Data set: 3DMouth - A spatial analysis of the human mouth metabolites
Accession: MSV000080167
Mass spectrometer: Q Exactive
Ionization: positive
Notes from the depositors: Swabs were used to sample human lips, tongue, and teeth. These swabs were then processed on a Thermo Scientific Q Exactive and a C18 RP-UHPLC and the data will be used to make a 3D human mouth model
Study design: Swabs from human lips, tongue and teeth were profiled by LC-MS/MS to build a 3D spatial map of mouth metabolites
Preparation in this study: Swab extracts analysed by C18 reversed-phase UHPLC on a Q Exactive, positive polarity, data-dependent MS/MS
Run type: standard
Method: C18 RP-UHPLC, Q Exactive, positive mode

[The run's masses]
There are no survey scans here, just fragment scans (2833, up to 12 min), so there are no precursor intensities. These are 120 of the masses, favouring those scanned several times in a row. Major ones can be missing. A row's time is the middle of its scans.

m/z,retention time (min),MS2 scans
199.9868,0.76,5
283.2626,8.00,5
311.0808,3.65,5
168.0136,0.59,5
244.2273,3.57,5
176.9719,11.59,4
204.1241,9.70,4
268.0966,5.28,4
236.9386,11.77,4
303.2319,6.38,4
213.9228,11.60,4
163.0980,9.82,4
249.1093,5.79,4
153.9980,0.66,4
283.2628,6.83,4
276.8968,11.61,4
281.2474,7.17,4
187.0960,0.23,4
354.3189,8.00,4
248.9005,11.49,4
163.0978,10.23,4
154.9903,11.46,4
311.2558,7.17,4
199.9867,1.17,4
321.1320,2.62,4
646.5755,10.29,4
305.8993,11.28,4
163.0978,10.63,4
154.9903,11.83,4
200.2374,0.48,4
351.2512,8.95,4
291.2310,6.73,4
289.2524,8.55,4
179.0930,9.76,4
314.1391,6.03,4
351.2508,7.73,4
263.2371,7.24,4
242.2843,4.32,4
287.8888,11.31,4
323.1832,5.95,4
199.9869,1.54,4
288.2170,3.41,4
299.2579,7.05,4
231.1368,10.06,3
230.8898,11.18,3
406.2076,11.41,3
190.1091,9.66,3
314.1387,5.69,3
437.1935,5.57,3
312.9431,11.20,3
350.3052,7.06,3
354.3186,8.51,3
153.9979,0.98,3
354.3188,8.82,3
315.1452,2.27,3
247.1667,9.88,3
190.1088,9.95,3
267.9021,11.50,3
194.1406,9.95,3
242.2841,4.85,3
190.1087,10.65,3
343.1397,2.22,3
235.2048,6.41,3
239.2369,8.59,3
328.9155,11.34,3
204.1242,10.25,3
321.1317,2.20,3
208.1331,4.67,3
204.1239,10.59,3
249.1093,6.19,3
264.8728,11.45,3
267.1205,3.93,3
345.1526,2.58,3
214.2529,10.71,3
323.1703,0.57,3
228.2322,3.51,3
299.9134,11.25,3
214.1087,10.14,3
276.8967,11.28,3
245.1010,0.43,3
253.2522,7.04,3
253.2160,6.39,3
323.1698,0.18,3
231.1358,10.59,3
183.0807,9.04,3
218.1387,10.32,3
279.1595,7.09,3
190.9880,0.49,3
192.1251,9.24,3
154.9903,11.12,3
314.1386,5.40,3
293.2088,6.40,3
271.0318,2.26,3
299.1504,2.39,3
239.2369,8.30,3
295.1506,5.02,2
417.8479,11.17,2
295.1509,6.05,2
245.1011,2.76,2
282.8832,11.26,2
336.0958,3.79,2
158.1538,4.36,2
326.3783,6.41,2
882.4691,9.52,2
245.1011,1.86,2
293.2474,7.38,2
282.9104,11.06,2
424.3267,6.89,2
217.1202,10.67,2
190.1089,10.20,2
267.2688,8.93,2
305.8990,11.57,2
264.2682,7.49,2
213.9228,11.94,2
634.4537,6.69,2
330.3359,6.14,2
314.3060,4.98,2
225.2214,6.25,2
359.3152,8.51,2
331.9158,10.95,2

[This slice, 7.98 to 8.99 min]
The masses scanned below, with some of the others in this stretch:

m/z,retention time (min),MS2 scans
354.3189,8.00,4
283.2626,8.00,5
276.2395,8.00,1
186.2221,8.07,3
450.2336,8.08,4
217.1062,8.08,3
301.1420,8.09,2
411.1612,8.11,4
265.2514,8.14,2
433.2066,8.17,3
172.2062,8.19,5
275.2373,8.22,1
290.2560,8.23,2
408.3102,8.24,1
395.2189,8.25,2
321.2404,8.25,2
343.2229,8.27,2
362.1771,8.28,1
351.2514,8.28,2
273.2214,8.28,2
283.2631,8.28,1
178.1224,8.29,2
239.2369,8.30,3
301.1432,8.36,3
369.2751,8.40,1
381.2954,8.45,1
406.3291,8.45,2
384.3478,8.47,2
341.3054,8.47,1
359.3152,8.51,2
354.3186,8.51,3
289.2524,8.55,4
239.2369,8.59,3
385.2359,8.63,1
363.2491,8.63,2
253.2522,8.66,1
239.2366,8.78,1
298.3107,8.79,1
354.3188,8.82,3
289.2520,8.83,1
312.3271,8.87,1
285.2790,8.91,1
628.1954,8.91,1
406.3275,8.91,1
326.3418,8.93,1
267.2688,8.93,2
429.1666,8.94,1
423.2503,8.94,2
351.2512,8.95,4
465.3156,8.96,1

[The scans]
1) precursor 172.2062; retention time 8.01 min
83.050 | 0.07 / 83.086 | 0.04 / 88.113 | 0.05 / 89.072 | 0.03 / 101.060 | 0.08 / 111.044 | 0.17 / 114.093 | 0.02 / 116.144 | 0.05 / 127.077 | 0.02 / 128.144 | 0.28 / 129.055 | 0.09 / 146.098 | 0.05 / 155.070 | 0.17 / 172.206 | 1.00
Tentative composition C11H26N+. This spectrum alone may not be enough to confirm it.

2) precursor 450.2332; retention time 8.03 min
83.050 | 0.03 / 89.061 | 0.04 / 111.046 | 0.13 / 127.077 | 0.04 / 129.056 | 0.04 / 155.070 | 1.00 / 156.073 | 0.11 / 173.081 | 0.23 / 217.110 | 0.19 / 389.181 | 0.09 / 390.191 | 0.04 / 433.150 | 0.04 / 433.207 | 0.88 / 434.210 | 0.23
[M+NH4]+ of C20H32O10, probably 1,4,7,14,17,20-hexaoxacyclohexacosane-8,13,21,26-tetrone, O=C1CCCCC(=O)OCCOCCOC(=O)CCCCC(=O)OCCOCCO1. Likely class: Carboxylic acids and derivatives.
Fragment ions:
- m/z 433.207 C20H33O10+ (NH3 lost)
- m/z 389.181 C18H29O9+ (C2H7NO lost)
- m/z 173.081 C8H13O4+
- m/z 155.070 C8H11O3+
- m/z 129.056 C6H9O3+
- m/z 111.046 C6H7O2+
Possible structures for C20H32O10 [M+NH4]+ (probability):
- 1,4,7,14,17,20-hexaoxacyclohexacosane-8,13,21,26-tetrone, O=C1CCCCC(=O)OCCOCCOC(=O)CCCCC(=O)OCCOCCO1 74%
- none of these 26%

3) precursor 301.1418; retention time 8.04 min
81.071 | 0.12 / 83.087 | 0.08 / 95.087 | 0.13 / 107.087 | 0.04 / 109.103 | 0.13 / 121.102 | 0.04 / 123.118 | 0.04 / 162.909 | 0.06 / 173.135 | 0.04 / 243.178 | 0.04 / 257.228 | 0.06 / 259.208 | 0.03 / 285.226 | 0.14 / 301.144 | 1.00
Tentative composition C18H21O4+.
Fragment ions:
- m/z 301.144 C18H21O4+ precursor
- m/z 173.135 C13H17+
- m/z 123.118 C9H15+
- m/z 121.102 C9H13+
- m/z 109.103 C8H13+
- m/z 107.087 C8H11+
- m/z 95.087 C7H11+
- m/z 83.087 C6H11+
- m/z 81.071 C6H9+

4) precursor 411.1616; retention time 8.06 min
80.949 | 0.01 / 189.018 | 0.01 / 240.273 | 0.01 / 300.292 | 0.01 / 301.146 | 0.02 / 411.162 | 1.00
Tentative composition C18H28NaO9+. This ion alone may not settle the call.

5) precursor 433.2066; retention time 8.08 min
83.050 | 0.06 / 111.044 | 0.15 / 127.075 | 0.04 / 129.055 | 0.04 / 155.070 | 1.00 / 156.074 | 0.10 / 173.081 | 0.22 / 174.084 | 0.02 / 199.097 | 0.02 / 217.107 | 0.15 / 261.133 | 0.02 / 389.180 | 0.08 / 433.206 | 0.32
[M+H]+ of C20H32O10; best candidate, uncertain: 1,4,7,14,17,20-hexaoxacyclohexacosane-8,13,21,26-tetrone, O=C1CCCCC(=O)OCCOCCOC(=O)CCCCC(=O)OCCOCCO1. Likely class: Carboxylic acids and derivatives.
Fragment ions:
- m/z 433.206 C20H33O10+ precursor
- m/z 389.180 C18H29O9+ (C2H4O lost)
- m/z 217.107 C10H17O5+
- m/z 173.081 C8H13O4+
- m/z 155.070 C8H11O3+
- m/z 129.055 C6H9O3+
- m/z 127.075 C7H11O2+
- m/z 111.044 C6H7O2+
- m/z 83.050 C5H7O+
Possible structures for C20H32O10 [M+H]+ (probability):
- 1,4,7,14,17,20-hexaoxacyclohexacosane-8,13,21,26-tetrone, O=C1CCCCC(=O)OCCOCCOC(=O)CCCCC(=O)OCCOCCO1 67%
- none of these 33%

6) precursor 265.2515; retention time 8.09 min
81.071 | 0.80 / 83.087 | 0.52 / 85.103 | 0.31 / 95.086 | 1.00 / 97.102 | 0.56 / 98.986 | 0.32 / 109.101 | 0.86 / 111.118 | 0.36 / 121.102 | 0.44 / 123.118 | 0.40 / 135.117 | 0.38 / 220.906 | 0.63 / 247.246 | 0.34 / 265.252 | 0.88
Tentative composition C18H33O+. A better scan would help confirm this.
Fragment ions:
- m/z 265.252 C18H33O+ precursor
- m/z 135.117 C10H15+
- m/z 123.118 C9H15+
- m/z 121.102 C9H13+
- m/z 111.118 C8H15+
- m/z 109.101 C8H13+
- m/z 97.102 C7H13+
- m/z 95.086 C7H11+
- m/z 85.103 C6H13+
- m/z 83.087 C6H11+
- m/z 81.071 C6H9+

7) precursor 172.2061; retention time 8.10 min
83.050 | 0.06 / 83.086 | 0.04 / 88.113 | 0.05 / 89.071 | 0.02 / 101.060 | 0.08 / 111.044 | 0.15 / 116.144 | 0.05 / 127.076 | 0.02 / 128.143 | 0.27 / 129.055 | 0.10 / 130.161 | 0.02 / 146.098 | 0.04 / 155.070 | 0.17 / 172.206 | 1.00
Tentative composition C11H26N+. This spectrum alone may not be enough to confirm it.

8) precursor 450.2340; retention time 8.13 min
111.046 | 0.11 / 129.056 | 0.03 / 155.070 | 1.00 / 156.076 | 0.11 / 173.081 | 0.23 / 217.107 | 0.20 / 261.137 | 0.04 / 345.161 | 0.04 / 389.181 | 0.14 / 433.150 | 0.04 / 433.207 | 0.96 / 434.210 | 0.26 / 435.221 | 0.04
[M+NH4]+ of C20H32O10, probably 1,4,7,14,17,20-hexaoxacyclohexacosane-8,13,21,26-tetrone, O=C1CCCCC(=O)OCCOCCOC(=O)CCCCC(=O)OCCOCCO1. Likely class: Carboxylic acids and derivatives.
Fragment ions:
- m/z 433.207 C20H33O10+ (NH3 lost)
- m/z 389.181 C18H29O9+ (C2H7NO lost)
- m/z 217.107 C10H17O5+
- m/z 173.081 C8H13O4+
- m/z 155.070 C8H11O3+
- m/z 111.046 C6H7O2+
Possible structures for C20H32O10 [M+NH4]+ (probability):
- 1,4,7,14,17,20-hexaoxacyclohexacosane-8,13,21,26-tetrone, O=C1CCCCC(=O)OCCOCCOC(=O)CCCCC(=O)OCCOCCO1 74%
- none of these 26%

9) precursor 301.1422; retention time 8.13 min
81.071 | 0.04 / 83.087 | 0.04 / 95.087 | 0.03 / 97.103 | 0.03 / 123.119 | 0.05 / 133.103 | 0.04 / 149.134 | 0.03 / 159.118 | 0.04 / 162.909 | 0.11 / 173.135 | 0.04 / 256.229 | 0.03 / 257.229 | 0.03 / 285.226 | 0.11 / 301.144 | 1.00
Tentative composition C18H21O4+. A better scan would help confirm this.

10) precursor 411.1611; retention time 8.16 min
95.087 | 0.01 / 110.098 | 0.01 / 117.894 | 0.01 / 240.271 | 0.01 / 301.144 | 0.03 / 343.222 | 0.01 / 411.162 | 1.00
[M+Na]+ of C18H28O9; best candidate, uncertain: 1,4,7,14,17-pentaoxacyclotricosane-8,13,18,23-tetrone, O=C1CCCCC(=O)OCCOC(=O)CCCCC(=O)OCCOCCO1. This ion alone may not settle the call.
Fragment ions:
- m/z 411.162 C18H28NaO9+ precursor
- m/z 301.144 C16H22NaO4+
- m/z 95.087 C7H11+

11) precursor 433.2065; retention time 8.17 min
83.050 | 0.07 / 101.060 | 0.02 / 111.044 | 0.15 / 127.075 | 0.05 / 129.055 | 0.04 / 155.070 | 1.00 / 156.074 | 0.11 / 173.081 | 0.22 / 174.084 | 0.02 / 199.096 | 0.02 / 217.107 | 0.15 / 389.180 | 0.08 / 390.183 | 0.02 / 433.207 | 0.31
[M+H]+ of C20H32O10; best candidate, uncertain: 1,4,7,14,17,20-hexaoxacyclohexacosane-8,13,21,26-tetrone, O=C1CCCCC(=O)OCCOCCOC(=O)CCCCC(=O)OCCOCCO1.
Fragment ions:
- m/z 433.207 C20H33O10+ precursor
- m/z 389.180 C18H29O9+ (C2H4O lost)
- m/z 217.107 C10H17O5+
- m/z 173.081 C8H13O4+
- m/z 155.070 C8H11O3+
- m/z 129.055 C6H9O3+
- m/z 127.075 C7H11O2+
- m/z 111.044 C6H7O2+
- m/z 83.050 C5H7O+
Possible structures for C20H32O10 [M+H]+ (probability):
- 1,4,7,14,17,20-hexaoxacyclohexacosane-8,13,21,26-tetrone, O=C1CCCCC(=O)OCCOCCOC(=O)CCCCC(=O)OCCOCCO1 67%
- none of these 33%

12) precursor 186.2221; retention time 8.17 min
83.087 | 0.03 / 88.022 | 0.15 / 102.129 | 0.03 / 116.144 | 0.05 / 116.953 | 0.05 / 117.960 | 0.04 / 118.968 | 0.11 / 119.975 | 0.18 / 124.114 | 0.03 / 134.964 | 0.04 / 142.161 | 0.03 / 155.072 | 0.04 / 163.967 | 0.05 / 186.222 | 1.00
Tentative composition C12H28N+. A better scan would help confirm this.

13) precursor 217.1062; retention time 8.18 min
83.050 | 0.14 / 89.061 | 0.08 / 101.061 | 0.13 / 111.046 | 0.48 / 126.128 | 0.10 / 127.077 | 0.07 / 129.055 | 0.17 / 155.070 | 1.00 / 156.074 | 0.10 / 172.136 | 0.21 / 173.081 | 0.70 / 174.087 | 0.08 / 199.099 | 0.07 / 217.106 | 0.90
[M+H]+ of C10H16O5; best candidate, uncertain: Lactone G (AA-DEG), O=C1CCCCC(=O)OCCOCCO1.
Fragment ions:
- m/z 217.106 C10H17O5+ precursor
- m/z 173.081 C8H13O4+ (C2H4O lost)
- m/z 155.070 C8H11O3+ (C2H6O2 lost)
- m/z 129.055 C6H9O3+ (C4H8O2 lost)
- m/z 127.077 C7H11O2+ (C3H6O3 lost)
- m/z 111.046 C6H7O2+
- m/z 101.061 C5H9O2+
- m/z 89.061 C4H9O2+
- m/z 83.050 C5H7O+
Possible structures for C10H16O5 [M+H]+ (probability):
- Lactone G (AA-DEG), O=C1CCCCC(=O)OCCOCCO1 62%
- none of these 38%

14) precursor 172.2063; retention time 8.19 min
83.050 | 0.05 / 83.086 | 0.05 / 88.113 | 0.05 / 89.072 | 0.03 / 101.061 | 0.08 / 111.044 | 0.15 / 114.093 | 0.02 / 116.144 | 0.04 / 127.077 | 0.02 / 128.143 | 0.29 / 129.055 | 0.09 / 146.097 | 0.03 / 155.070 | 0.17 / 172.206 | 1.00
Tentative composition C11H26N+. This spectrum alone may not be enough to confirm it.

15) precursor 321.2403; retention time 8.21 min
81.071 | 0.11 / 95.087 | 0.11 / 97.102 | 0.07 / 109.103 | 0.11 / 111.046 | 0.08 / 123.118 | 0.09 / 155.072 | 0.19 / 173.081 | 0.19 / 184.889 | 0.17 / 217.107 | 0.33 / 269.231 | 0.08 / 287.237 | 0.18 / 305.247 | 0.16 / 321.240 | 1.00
Tentative composition C18H34NaO3+. A better scan would help confirm this.

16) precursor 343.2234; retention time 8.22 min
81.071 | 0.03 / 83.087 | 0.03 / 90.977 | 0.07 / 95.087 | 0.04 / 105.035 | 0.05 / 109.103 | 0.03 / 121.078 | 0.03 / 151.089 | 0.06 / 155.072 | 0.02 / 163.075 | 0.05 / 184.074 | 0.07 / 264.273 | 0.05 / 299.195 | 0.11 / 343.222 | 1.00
Low-mass fragments fit 109.103 C8H13+, 95.087 C7H11+, 83.087 C6H11+, 81.071 C6H9+.

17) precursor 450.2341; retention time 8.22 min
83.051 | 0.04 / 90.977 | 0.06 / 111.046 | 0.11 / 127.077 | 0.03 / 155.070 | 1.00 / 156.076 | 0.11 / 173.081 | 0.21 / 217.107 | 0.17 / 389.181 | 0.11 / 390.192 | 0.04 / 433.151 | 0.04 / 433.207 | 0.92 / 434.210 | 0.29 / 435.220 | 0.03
[M+NH4]+ of C20H32O10, probably 1,4,7,14,17,20-hexaoxacyclohexacosane-8,13,21,26-tetrone, O=C1CCCCC(=O)OCCOCCOC(=O)CCCCC(=O)OCCOCCO1.
Fragment ions:
- m/z 433.207 C20H33O10+ (NH3 lost)
- m/z 389.181 C18H29O9+ (C2H7NO lost)
- m/z 217.107 C10H17O5+
- m/z 173.081 C8H13O4+
- m/z 155.070 C8H11O3+
- m/z 111.046 C6H7O2+
Possible structures for C20H32O10 [M+NH4]+ (probability):
- 1,4,7,14,17,20-hexaoxacyclohexacosane-8,13,21,26-tetrone, O=C1CCCCC(=O)OCCOCCOC(=O)CCCCC(=O)OCCOCCO1 74%
- none of these 26%

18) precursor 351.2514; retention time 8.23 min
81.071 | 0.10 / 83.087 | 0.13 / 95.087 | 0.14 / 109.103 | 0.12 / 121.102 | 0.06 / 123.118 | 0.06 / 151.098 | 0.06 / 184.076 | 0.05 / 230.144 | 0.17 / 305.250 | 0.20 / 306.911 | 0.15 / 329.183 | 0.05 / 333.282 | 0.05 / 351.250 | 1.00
Low-mass fragments fit 123.118 C9H15+, 121.102 C9H13+, 109.103 C8H13+, 95.087 C7H11+, 83.087 C6H11+, 81.071 C6H9+.

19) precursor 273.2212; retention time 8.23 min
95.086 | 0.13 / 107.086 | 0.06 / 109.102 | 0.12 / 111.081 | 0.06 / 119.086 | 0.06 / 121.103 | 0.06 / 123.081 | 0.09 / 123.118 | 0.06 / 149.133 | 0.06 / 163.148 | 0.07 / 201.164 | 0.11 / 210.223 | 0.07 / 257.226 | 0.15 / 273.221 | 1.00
Composition C19H29O+; not identified further.
Fragment ions:
- m/z 273.221 C19H29O+ precursor
- m/z 201.164 C15H21+ (C4H8O lost)
- m/z 163.148 C12H19+
- m/z 149.133 C11H17+
- m/z 123.118 C9H15+
- m/z 123.081 C8H11O+
- m/z 121.103 C9H13+
- m/z 119.086 C9H11+
- m/z 111.081 C7H11O+
- m/z 109.102 C8H13+
- m/z 107.086 C8H11+
- m/z 95.086 C7H11+

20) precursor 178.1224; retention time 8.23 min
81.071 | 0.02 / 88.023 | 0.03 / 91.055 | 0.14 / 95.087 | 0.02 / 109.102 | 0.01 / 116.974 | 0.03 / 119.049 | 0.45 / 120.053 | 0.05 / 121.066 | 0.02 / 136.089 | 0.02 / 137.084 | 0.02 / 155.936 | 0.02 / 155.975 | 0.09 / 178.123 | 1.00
Composition C11H16NO+; not identified further. A better scan would help confirm this.
Fragment ions:
- m/z 178.123 C11H16NO+ precursor
- m/z 121.066 C8H9O+ (C3H7N lost)
- m/z 119.049 C8H7O+ (C3H9N lost)
- m/z 95.087 C7H11+ (C4H5NO lost)
- m/z 91.055 C7H7+ (C4H9NO lost)
- m/z 81.071 C6H9+ (C5H7NO lost)

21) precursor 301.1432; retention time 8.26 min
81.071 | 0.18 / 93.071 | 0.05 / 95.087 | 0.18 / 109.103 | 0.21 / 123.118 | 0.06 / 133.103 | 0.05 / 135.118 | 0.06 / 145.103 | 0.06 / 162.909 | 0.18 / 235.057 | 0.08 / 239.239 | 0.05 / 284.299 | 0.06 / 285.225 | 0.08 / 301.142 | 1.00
Tentative composition C18H21O4+.
Fragment ions:
- m/z 301.142 C18H21O4+ precursor
- m/z 145.103 C11H13+
- m/z 135.118 C10H15+
- m/z 133.103 C10H13+
- m/z 123.118 C9H15+
- m/z 109.103 C8H13+
- m/z 95.087 C7H11+
- m/z 93.071 C7H9+
- m/z 81.071 C6H9+

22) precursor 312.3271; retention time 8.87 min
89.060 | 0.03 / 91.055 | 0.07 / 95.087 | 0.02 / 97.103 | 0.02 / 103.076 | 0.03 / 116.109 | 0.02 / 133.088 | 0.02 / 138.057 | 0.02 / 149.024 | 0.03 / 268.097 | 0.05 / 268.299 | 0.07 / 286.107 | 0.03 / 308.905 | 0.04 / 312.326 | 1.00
Likely formula C20H41NO ([M+H]+, ion C20H42NO+).

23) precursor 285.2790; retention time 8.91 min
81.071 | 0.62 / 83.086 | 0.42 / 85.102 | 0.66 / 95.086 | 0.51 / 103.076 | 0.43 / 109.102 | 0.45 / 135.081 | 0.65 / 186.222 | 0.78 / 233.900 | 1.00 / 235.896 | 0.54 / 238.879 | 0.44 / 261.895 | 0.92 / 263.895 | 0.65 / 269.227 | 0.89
Likely formula C18H36O2 ([M+H]+, ion C18H37O2+).

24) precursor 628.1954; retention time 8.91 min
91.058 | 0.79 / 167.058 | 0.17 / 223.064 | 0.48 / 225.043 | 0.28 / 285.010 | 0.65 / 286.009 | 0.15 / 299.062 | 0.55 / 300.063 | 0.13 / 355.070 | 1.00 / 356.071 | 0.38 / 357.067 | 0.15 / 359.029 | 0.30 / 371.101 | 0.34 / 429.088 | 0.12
Reads as siloxane background ion.

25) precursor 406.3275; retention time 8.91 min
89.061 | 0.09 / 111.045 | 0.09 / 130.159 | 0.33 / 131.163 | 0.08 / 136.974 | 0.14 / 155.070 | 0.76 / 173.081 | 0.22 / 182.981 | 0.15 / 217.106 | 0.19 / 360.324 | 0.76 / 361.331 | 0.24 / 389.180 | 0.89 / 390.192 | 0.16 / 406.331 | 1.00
Tentative composition C23H45NNaO3+. This ion alone may not settle the call.
Fragment ions:
- m/z 406.331 C23H45NNaO3+ precursor
- m/z 360.324 C22H43NNaO+ (CH2O2 lost)
- m/z 155.070 C8H11O3+
- m/z 130.159 C8H20N+
- m/z 111.045 C6H7O2+

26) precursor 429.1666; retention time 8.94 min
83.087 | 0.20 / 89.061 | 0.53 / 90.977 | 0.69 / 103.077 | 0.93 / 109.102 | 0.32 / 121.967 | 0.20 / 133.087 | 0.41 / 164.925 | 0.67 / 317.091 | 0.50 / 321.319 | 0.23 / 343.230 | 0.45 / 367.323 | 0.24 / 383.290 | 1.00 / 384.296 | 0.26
Low-mass fragments fit 109.102 C8H13+, 103.077 C5H11O2+, 89.061 C4H9O2+, 83.087 C6H11+. Often a marker: 89.061 (polyethylene glycol unit); isomers are possible.

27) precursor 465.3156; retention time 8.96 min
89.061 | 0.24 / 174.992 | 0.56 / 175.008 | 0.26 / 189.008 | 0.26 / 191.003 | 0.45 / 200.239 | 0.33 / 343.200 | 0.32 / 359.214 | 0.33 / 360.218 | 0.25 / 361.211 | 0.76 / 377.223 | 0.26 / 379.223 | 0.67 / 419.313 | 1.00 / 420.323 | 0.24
Mass differences fit CH2O2 to 419.313. Low-mass fragments fit 89.061 C4H9O2+. Often a marker: 89.061 (polyethylene glycol unit); isomers are possible.

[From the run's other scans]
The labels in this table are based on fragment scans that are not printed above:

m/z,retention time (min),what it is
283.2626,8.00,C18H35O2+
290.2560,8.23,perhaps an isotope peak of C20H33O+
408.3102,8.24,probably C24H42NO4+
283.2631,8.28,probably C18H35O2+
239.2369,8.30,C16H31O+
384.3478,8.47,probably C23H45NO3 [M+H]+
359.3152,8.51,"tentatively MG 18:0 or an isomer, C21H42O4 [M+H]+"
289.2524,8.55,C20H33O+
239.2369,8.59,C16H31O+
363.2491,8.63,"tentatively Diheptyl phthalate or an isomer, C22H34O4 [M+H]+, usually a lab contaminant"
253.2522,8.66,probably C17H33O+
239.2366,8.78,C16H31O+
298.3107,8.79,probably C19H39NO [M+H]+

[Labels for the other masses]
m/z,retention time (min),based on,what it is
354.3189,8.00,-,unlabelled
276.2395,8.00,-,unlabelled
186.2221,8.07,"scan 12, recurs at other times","tentatively C12H28N+ (perhaps background, or a peak's tail)"
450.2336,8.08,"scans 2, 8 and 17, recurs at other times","likely 1,4,7,14,17,20-hexaoxacyclohexacosane-8,13,21,26-tetrone, C20H32O10 [M+NH4]+, usually a lab contaminant (perhaps background, or a peak's tail)"
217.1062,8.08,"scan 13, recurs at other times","tentatively Lactone G (AA-DEG), C10H16O5 [M+H]+, usually a lab contaminant (perhaps background, or a peak's tail)"
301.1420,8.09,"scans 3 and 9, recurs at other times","tentatively C18H21O4+ (perhaps background, or a peak's tail)"
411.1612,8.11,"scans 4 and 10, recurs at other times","tentatively 1,4,7,14,17-pentaoxacyclotricosane-8,13,18,23-tetrone, C18H28O9 [M+Na]+, usually a lab contaminant (perhaps background, or a peak's tail)"
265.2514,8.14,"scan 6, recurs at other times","tentatively C18H33O+ (perhaps background, or a peak's tail)"
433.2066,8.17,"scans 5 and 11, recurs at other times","tentatively 1,4,7,14,17,20-hexaoxacyclohexacosane-8,13,21,26-tetrone, C20H32O10 [M+H]+, usually a lab contaminant (perhaps background, or a peak's tail)"
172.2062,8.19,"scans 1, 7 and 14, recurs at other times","tentatively C11H26N+ (perhaps background, or a peak's tail)"
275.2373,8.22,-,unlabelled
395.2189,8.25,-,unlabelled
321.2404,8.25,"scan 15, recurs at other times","tentatively C18H34NaO3+ (perhaps background, or a peak's tail)"
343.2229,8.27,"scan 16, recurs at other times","unlabelled (perhaps background, or a peak's tail)"
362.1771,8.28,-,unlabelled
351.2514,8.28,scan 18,unlabelled
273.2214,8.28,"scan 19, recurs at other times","C19H29O+ (perhaps background, or a peak's tail)"
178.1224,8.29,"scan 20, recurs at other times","probably C11H16NO+ (perhaps background, or a peak's tail)"
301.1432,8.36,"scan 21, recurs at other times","tentatively C18H21O4+ (perhaps background, or a peak's tail)"
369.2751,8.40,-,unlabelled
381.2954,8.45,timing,probably [M+Na]+ of the molecule that gives 359.3152 (tentatively MG 18:0 or an isomer)
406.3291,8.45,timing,probably [M+Na]+ of the molecule that gives 384.3478 (C23H45NO3)
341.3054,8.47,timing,probably [M+H-H2O]+ of the molecule that gives 359.3152 (tentatively MG 18:0 or an isomer)
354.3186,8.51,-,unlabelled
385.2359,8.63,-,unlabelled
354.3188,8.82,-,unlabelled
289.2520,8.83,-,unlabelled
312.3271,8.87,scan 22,probably C20H41NO [M+H]+
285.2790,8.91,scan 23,probably C18H36O2 [M+H]+
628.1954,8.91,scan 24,probably a siloxane background ion
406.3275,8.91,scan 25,tentatively C23H45NNaO3+
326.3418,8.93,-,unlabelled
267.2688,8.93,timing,probably [M+H-H2O]+ of the molecule that gives 285.2790 (C18H36O2)
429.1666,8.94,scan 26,unlabelled
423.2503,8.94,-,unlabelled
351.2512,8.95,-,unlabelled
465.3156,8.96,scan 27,unlabelled

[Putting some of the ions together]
- At 8.47 min, 2 masses probably come from one molecule, C23H45NO3: 384.3478 [M+H]+ and 406.3291 [M+Na]+.
- At 8.51 min, 3 masses probably come from one molecule, tentatively MG 18:0 or an isomer (C21H42O4): 359.3152 [M+H]+, 381.2954 [M+Na]+ and 341.3054 [M+H-H2O]+.
- At 8.91 min, 2 masses probably come from one molecule, C18H36O2: 285.2790 [M+H]+ and 267.2688 [M+H-H2O]+.